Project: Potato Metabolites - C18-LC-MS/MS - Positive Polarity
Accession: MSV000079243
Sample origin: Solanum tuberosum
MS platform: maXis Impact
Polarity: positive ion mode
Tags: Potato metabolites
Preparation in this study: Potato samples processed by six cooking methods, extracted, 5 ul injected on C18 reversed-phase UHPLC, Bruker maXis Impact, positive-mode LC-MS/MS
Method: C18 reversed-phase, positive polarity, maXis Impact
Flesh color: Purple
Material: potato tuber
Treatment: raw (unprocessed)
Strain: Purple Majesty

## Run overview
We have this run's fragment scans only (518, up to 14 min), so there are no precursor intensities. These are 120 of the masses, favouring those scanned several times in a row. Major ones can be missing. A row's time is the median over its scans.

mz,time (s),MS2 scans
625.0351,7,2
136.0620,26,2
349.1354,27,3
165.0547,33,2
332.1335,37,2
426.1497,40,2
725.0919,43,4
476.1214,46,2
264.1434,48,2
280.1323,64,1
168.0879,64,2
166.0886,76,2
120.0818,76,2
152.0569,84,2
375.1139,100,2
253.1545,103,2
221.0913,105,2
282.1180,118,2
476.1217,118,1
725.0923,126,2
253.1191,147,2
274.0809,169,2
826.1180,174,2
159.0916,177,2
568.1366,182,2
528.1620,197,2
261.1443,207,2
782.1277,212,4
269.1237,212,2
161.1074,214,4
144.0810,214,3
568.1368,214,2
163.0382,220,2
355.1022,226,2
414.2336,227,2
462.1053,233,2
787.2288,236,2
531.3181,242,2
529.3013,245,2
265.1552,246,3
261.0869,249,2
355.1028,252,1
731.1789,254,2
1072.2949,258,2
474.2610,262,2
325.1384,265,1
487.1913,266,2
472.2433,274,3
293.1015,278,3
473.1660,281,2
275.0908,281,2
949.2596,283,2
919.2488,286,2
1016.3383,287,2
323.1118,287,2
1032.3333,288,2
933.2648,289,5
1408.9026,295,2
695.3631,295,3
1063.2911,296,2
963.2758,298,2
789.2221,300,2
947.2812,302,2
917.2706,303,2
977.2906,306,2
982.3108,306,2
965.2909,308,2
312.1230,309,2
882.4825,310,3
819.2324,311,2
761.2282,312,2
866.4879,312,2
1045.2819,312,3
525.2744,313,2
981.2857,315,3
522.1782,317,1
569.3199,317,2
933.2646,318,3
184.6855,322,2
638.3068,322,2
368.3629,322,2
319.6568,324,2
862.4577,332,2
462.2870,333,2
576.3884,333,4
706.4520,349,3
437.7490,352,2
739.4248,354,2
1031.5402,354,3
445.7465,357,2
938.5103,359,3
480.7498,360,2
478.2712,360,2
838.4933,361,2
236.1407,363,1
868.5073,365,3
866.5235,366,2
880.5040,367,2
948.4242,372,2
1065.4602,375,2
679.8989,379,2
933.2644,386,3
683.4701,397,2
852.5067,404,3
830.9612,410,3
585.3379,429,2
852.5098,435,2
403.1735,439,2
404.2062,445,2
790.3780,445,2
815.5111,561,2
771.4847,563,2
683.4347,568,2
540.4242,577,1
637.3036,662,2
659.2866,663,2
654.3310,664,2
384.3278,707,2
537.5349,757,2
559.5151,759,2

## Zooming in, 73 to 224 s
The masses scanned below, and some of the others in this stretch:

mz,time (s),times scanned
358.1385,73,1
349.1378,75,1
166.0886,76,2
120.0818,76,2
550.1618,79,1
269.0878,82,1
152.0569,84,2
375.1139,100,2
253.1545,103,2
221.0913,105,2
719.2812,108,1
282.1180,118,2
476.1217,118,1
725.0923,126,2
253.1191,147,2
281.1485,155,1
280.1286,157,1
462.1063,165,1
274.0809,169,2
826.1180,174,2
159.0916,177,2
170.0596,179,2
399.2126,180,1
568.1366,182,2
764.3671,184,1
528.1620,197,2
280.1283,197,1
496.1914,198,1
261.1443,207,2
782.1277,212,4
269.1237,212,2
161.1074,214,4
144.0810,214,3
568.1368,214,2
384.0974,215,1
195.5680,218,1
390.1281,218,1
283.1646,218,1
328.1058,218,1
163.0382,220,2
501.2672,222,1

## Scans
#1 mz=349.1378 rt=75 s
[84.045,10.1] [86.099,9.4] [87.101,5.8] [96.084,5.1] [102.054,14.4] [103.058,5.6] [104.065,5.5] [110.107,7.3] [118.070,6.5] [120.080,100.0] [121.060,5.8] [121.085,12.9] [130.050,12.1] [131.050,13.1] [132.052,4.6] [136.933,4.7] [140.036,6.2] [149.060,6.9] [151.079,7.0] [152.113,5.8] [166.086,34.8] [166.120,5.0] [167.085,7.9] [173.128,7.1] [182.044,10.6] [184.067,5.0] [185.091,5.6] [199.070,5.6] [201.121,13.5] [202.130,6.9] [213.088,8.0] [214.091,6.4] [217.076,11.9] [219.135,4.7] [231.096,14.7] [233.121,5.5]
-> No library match. No confident formula. Low-mass fragments fit 130.050 C5H8NO3+, 102.054 C4H8NO2+, 84.045 C4H6NO+.

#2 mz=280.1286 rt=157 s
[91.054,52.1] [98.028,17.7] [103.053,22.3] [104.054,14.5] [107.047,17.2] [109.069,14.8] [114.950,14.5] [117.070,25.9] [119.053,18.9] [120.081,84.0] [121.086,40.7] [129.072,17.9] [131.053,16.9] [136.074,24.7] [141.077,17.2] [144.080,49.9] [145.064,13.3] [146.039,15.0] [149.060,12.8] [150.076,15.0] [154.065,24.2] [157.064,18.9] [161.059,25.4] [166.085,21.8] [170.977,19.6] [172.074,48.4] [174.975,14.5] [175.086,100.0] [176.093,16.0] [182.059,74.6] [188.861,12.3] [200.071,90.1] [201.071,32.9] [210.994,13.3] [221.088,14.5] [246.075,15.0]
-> Likely asparaginyl-phenylalanine, NC(=O)CC(N)C(=O)NC(Cc1ccccc1)C(=O)O or a close isomer (C13H17N3O4, [M+H]+). Likely class: Carboxylic acids and derivatives.
Peak assignments: 91.054: C7H7+ (C6H11N3O4 lost); 103.053: C8H7+ (C5H11N3O4 lost); 117.070: C9H9+ (C4H9N3O4 lost); 120.081: C8H10N+ (C5H8N2O4 lost); 144.080: C10H10N+ (C3H8N2O4 lost); 145.064: C10H9O+ (C3H9N3O3 lost); 149.060: C9H9O2+ (C4H9N3O2 lost); 150.076: C5H12NO4+ (C8H6N2 lost); 154.065: C11H8N+; 157.064: C11H9O+ (C2H9N3O3 lost); 161.059: C10H9O2+ (C3H9N3O2 lost); 166.085: C9H12NO2+ (C4H6N2O2 lost); 172.074: C11H10NO+ (C2H8N2O3 lost); 175.086: C10H11N2O+ (C3H7NO3 lost); 176.093: C7H14NO4+ (C6H4N2 lost); 182.059: C12H8NO+; 200.071: C12H10NO2+
Possible structures for C13H17N3O4 [M+H]+ (probability): asparaginyl-phenylalanine, NC(=O)CC(N)C(=O)NC(Cc1ccccc1)C(=O)O 0.38; other 0.62

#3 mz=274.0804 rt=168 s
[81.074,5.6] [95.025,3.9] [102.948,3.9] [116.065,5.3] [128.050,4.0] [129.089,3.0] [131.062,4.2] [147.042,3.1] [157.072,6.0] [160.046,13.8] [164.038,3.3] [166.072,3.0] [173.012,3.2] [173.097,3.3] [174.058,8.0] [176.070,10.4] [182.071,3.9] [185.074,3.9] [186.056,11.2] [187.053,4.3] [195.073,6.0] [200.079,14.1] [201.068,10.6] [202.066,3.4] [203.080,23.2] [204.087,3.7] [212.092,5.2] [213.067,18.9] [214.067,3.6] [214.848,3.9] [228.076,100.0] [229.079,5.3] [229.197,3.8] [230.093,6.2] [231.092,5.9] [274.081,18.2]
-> Ion C13H12N3O4+, likely [M+H]+ of C13H11N3O4; structure open.
Peak assignments: 128.050: C9H6N+ (C4H6N2O4 lost); 131.062: C8H7N2+ (C5H5NO4 lost); 176.070: C10H10NO2+ (C3H2N2O2 lost); 186.056: C11H8NO2+ (C2H4N2O2 lost); 203.080: C11H11N2O2+ (C2HNO2 lost); 213.067: C12H9N2O2+ (CH3NO2 lost); 228.076: C12H10N3O2+ (CH2O2 lost); 230.093: C12H12N3O2+ (CO2 lost); 274.081: precursor

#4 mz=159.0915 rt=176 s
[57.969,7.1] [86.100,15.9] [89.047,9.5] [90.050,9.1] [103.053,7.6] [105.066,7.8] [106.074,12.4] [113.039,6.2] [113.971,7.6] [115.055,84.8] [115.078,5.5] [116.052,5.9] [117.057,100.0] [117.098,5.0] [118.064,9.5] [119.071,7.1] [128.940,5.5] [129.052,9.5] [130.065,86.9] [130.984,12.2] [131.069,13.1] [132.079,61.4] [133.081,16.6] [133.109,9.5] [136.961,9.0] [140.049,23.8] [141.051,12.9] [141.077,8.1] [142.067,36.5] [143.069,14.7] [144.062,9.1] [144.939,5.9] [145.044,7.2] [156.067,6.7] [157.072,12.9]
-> Best ion formula, uncertain: C10H11N2+. Possibly formed in the source.
Peak assignments: 103.053: C8H7+ (C2H4N2 lost); 113.039: C9H5+ (CH6N2 lost); 115.055: C9H7+ (CH4N2 lost); 118.064: C8H8N+ (C2H3N lost); 130.065: C9H8N+ (CH3N lost)

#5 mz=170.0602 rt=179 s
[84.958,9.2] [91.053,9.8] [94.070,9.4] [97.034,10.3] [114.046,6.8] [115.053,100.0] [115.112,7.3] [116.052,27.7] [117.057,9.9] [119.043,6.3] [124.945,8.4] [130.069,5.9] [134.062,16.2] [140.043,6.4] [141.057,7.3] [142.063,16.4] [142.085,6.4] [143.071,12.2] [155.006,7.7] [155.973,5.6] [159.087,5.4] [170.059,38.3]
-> Composition C11H8NO+; not identified further. Much of the strong signal is not assigned to this ion.

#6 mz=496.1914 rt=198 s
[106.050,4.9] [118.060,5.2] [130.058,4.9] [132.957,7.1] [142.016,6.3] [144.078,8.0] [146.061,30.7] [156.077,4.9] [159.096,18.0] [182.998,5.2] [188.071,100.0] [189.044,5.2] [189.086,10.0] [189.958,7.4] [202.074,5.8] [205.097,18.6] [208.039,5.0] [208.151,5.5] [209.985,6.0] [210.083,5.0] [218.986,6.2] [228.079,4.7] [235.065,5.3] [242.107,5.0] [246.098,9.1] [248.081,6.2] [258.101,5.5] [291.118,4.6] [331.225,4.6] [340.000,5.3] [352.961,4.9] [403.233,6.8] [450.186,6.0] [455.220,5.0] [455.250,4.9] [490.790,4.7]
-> Best ion formula, uncertain: C22H30N3O10+.
Peak assignments: 106.050: C3H8NO3+; 146.061: C9H8NO+; 156.077: C6H10N3O2+; 188.071: C11H10NO2+; 189.086: C7H13N2O4+; 205.097: C11H13N2O2+; 246.098: C10H16NO6+; 248.081: C15H10N3O+; 258.101: C17H12N3+; 291.118: C11H19N2O7+; 450.186: C21H28N3O8+ (CH2O2 lost)

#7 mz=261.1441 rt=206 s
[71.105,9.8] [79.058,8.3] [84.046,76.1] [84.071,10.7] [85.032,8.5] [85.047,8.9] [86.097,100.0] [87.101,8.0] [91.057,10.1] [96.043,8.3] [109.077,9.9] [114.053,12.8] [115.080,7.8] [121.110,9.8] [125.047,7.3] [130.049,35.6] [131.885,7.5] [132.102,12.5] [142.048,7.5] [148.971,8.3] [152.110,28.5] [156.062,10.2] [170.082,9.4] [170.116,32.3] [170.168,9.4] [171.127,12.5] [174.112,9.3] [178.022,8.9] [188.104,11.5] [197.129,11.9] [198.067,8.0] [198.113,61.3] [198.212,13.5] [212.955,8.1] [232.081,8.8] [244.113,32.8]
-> Likely gamma-Glutamylleucine, CC(C)CC(NC(=O)CCC(N)C(=O)O)C(=O)O or a close isomer (C11H20N2O5, [M+H]+). Likely class: Carboxylic acids and derivatives.
Peak assignments: 84.046: C4H6NO+ (C7H15NO4 lost); 86.097: C5H12N+ (C6H9NO5 lost); 96.043: C5H6NO+ (C6H15NO4 lost); 109.077: C6H9N2+ (C5H12O5 lost); 130.049: C5H8NO3+ (C6H13NO2 lost); 132.102: C6H14NO2+ (C5H7NO3 lost); 170.082: C8H12NO3+ (C3H9NO2 lost); 170.116: C9H16NO2+ (C2H5NO3 lost); 174.112: C8H16NO3+ (C3H5NO2 lost); 197.129: C10H17N2O2+ (CH2O2 + H2O lost); 198.113: C10H16NO3+ (CH5NO2 lost)
Possible structures for C11H20N2O5 [M+H]+ (probability): gamma-Glutamylleucine, CC(C)CC(NC(=O)CCC(N)C(=O)O)C(=O)O 0.44; gamma-Glu-Ile, CCC(C)C(NC(=O)CCC(N)C(=O)O)C(=O)O 0.05; CC(C)CC(NC(CCC(N)=O)C(=O)O)C(=O)O 0.04; Glu-Leu, CC(C)CC(NC(=O)C(N)CCC(=O)O)C(=O)O 0.03; other 0.44

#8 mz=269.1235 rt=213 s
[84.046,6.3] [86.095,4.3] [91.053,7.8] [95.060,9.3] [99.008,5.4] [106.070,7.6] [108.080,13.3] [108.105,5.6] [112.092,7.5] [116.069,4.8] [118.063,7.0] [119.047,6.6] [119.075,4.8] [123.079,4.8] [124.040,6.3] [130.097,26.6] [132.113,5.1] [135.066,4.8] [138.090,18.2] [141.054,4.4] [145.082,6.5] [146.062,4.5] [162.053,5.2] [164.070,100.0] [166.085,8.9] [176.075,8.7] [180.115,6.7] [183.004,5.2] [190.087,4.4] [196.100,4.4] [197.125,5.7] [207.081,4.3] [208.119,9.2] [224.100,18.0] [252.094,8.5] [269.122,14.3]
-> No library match. Formula candidates: C11H17N4O4+ 0.71. Top candidate: [M+H]+ of C11H16N4O4. Assuming C11H17N4O4+: peaks explained: 164.070 C9H10NO2+, 141.054 C7H9O3+, 138.090 C8H12NO+, 132.113 C5H14N3O+, 130.097 C5H12N3O+, 124.040 C6H6NO2+, 108.080 C7H10N+, 99.008 C4H3O3+, 95.060 C5H7N2+, 91.053 C7H7+.

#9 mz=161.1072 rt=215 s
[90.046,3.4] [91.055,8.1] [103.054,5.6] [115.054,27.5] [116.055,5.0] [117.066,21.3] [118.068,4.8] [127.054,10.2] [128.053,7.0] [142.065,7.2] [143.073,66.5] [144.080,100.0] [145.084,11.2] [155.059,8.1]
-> [M+H]+ of C10H12N2, probably Tryptamine, NCCc1c[nH]c2ccccc12. Likely class: Indoles and derivatives.
Peak assignments: 91.055: C7H7+ (C3H6N2 lost); 103.054: C8H7+ (C2H6N2 lost); 115.054: C9H7+ (CH6N2 lost); 144.080: C10H10N+ (NH3 lost)
Possible structures for C10H12N2 [M+H]+ (probability): Tryptamine, NCCc1c[nH]c2ccccc12 0.83; other 0.17

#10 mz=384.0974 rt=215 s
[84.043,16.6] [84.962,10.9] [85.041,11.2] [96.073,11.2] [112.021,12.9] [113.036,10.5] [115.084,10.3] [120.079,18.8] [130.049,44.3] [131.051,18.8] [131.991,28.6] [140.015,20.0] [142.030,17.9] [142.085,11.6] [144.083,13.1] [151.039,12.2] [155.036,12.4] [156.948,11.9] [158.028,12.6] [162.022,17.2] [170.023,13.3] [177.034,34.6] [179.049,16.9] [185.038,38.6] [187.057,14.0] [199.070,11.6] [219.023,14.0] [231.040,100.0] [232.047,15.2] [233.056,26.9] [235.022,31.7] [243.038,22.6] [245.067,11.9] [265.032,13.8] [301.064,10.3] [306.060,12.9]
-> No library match. Formula candidates: C18H18F3NO3P+ 0.21.

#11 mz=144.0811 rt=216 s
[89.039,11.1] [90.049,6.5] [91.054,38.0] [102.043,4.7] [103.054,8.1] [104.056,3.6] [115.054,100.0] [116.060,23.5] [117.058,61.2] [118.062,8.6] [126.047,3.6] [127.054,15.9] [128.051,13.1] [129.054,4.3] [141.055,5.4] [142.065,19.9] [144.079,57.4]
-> Comes out with scan 9, and together they fit one molecule, C10H12N2, as [M+H]+ there and [M+H-NH3]+ here. So this ion is probably C10H10N+.
Peak assignments: 89.039: C7H5+ (C3H5N lost); 91.054: C7H7+ (C3H3N lost); 103.054: C8H7+ (C2H3N lost); 115.054: C9H7+ (CH3N lost); 127.054: C10H7+ (NH3 lost); 144.079: precursor

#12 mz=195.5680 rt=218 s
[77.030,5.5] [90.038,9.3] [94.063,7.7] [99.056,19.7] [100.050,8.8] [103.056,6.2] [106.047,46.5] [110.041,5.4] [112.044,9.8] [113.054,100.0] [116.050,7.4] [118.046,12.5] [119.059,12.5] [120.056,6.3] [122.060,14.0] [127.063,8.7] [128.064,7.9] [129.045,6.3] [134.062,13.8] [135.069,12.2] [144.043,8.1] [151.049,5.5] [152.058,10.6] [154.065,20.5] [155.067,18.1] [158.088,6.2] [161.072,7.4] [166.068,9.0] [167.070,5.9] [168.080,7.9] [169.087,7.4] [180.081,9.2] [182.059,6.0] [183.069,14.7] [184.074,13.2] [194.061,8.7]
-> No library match. No confident formula.

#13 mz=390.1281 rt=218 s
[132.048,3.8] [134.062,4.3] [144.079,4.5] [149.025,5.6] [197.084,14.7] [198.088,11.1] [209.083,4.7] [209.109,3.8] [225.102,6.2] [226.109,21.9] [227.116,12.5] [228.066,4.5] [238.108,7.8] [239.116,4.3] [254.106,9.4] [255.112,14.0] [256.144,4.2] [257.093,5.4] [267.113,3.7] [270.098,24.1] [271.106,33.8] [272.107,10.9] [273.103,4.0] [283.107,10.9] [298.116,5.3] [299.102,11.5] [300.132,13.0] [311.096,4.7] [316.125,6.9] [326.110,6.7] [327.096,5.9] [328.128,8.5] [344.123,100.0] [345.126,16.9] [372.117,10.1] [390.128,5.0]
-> Best ion formula, uncertain: C18H20N3O7+.
Peak assignments: 198.088: C8H12N3O3+ (C10H8O4 lost); 225.102: C14H13N2O+ (C4H7NO6 lost); 226.109: C11H16NO4+ (C7H4N2O3 lost); 227.116: C14H15N2O+ (C4H5NO6 lost); 228.066: C13H10NO3+ (C5H10N2O4 lost); 238.108: C12H16NO4+ (C6H4N2O3 lost); 239.116: C15H15N2O+ (C3H5NO6 lost); 255.112: C15H15N2O2+ (C3H5NO5 lost); 256.144: C15H18N3O+ (C3H2O6 lost); 257.093: C14H13N2O3+ (C4H7NO4 lost); 270.098: C12H16NO6+ (C6H4N2O lost); 271.106: C15H15N2O3+ (C3H5NO4 lost); 283.107: C16H15N2O3+ (C2H5NO4 lost); 299.102: C16H15N2O4+ (C2H5NO3 lost); 327.096: C17H15N2O5+ (CH5NO2 lost); 328.128: C17H18N3O4+ (CH2O3 lost); 344.123: C17H18N3O5+ (CH2O2 lost); 372.117: C18H18N3O6+ (H2O lost); 390.128: precursor

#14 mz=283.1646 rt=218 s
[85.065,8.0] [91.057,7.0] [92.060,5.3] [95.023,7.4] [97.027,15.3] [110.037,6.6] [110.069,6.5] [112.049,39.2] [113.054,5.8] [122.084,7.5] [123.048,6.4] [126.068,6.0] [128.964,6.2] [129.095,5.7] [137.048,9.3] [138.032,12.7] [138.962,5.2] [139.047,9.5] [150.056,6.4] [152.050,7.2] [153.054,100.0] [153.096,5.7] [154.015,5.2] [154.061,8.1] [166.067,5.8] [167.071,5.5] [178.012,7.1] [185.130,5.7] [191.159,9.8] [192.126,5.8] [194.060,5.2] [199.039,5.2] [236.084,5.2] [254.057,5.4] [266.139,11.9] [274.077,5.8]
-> Best ion formula, uncertain: C14H23N2O4+.
Peak assignments: 85.065: C5H9O+ (C9H14N2O3 lost); 95.023: C4H3N2O+ (C10H20O3 lost); 97.027: C5H5O2+ (C9H18N2O2 lost); 150.056: C8H8NO2+ (C6H15NO2 lost); 152.050: C11H6N+; 153.054: C8H9O3+ (C6H14N2O lost); 167.071: C9H11O3+ (C5H12N2O lost); 266.139: C14H20NO4+ (NH3 lost)

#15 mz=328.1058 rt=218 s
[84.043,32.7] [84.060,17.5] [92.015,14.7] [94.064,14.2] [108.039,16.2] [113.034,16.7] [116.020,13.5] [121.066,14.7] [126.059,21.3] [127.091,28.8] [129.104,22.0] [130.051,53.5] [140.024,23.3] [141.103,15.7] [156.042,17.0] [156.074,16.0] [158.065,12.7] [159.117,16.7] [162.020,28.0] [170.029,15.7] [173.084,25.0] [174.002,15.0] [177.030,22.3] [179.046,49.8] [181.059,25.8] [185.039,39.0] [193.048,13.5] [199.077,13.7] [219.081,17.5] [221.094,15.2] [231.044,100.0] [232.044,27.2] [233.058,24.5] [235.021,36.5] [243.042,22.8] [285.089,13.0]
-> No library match. No confident formula.

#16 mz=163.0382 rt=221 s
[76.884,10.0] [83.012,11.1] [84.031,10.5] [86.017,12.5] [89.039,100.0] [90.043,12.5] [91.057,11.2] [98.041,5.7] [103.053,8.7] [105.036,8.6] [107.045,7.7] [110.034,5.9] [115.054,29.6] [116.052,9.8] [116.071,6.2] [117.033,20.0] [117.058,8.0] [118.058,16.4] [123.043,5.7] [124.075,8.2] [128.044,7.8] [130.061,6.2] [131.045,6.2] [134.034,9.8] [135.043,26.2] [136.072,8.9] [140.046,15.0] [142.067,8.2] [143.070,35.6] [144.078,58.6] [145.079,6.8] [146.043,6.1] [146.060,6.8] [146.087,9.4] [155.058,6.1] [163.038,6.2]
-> Composition C9H7O3+; not identified further. A better scan would help confirm this.

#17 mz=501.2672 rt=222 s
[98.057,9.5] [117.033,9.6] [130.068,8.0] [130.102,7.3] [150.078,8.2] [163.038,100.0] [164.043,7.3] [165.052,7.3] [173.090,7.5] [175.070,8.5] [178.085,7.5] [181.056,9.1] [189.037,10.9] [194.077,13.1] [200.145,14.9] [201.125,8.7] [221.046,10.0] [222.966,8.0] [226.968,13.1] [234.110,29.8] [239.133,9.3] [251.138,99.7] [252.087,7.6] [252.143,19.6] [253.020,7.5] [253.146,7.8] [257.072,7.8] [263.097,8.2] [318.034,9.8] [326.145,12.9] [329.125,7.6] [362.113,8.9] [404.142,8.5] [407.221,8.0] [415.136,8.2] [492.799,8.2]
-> Best ion formula, uncertain: C26H37N4O6+. A better scan would help confirm this.
Peak assignments: 117.033: C8H5O+; 163.038: C9H7O3+; 175.070: C6H11N2O4+; 178.085: C10H12NO2+; 194.077: C5H12N3O5+; 200.145: C14H18N+; 201.125: C9H17N2O3+; 251.138: C13H19N2O3+; 252.087: C12H14NO5+; 253.020: C8H5N4O6+; 257.072: C17H9N2O+; 263.097: C8H15N4O6+; 329.125: C16H17N4O4+ (C10H20O2 lost)

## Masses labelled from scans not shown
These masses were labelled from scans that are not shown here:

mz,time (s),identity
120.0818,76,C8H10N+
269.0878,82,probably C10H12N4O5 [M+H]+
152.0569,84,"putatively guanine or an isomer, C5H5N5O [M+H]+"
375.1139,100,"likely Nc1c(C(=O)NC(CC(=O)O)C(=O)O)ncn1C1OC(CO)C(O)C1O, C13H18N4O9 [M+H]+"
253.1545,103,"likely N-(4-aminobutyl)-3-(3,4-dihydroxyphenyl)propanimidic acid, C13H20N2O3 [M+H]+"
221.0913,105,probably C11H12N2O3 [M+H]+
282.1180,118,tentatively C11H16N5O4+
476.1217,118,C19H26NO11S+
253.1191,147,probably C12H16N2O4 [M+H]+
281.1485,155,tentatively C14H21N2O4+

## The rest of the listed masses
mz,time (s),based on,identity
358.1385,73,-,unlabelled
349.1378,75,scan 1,unlabelled
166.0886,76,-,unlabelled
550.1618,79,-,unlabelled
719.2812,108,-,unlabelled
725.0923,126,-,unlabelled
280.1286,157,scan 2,"likely asparaginyl-phenylalanine or an isomer, C13H17N3O4 [M+H]+"
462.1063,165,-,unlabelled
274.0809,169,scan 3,probably C13H11N3O4 [M+H]+
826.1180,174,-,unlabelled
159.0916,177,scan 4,tentatively C10H11N2+
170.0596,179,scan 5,probably C11H8NO+ (the spectrum may be mixed)
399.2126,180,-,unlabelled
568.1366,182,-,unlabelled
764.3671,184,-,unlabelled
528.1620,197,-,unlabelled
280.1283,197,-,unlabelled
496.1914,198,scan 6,tentatively C22H30N3O10+
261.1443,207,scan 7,"likely gamma-Glutamylleucine or an isomer, C11H20N2O5 [M+H]+"
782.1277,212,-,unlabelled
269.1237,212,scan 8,unlabelled
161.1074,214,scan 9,"likely Tryptamine, C10H12N2 [M+H]+"
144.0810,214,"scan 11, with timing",probably [M+H-NH3]+ of the molecule that gives 161.1074 (likely Tryptamine)
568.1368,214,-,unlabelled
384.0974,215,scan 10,unlabelled
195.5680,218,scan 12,unlabelled
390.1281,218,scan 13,tentatively C18H20N3O7+
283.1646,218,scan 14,tentatively C14H23N2O4+
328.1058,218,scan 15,unlabelled
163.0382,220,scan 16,probably C9H7O3+
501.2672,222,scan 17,tentatively C26H37N4O6+

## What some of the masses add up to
- At 214 s, 2 masses probably come from one molecule, likely Tryptamine (C10H12N2): 161.1074 [M+H]+ and 144.0810 [M+H-NH3]+.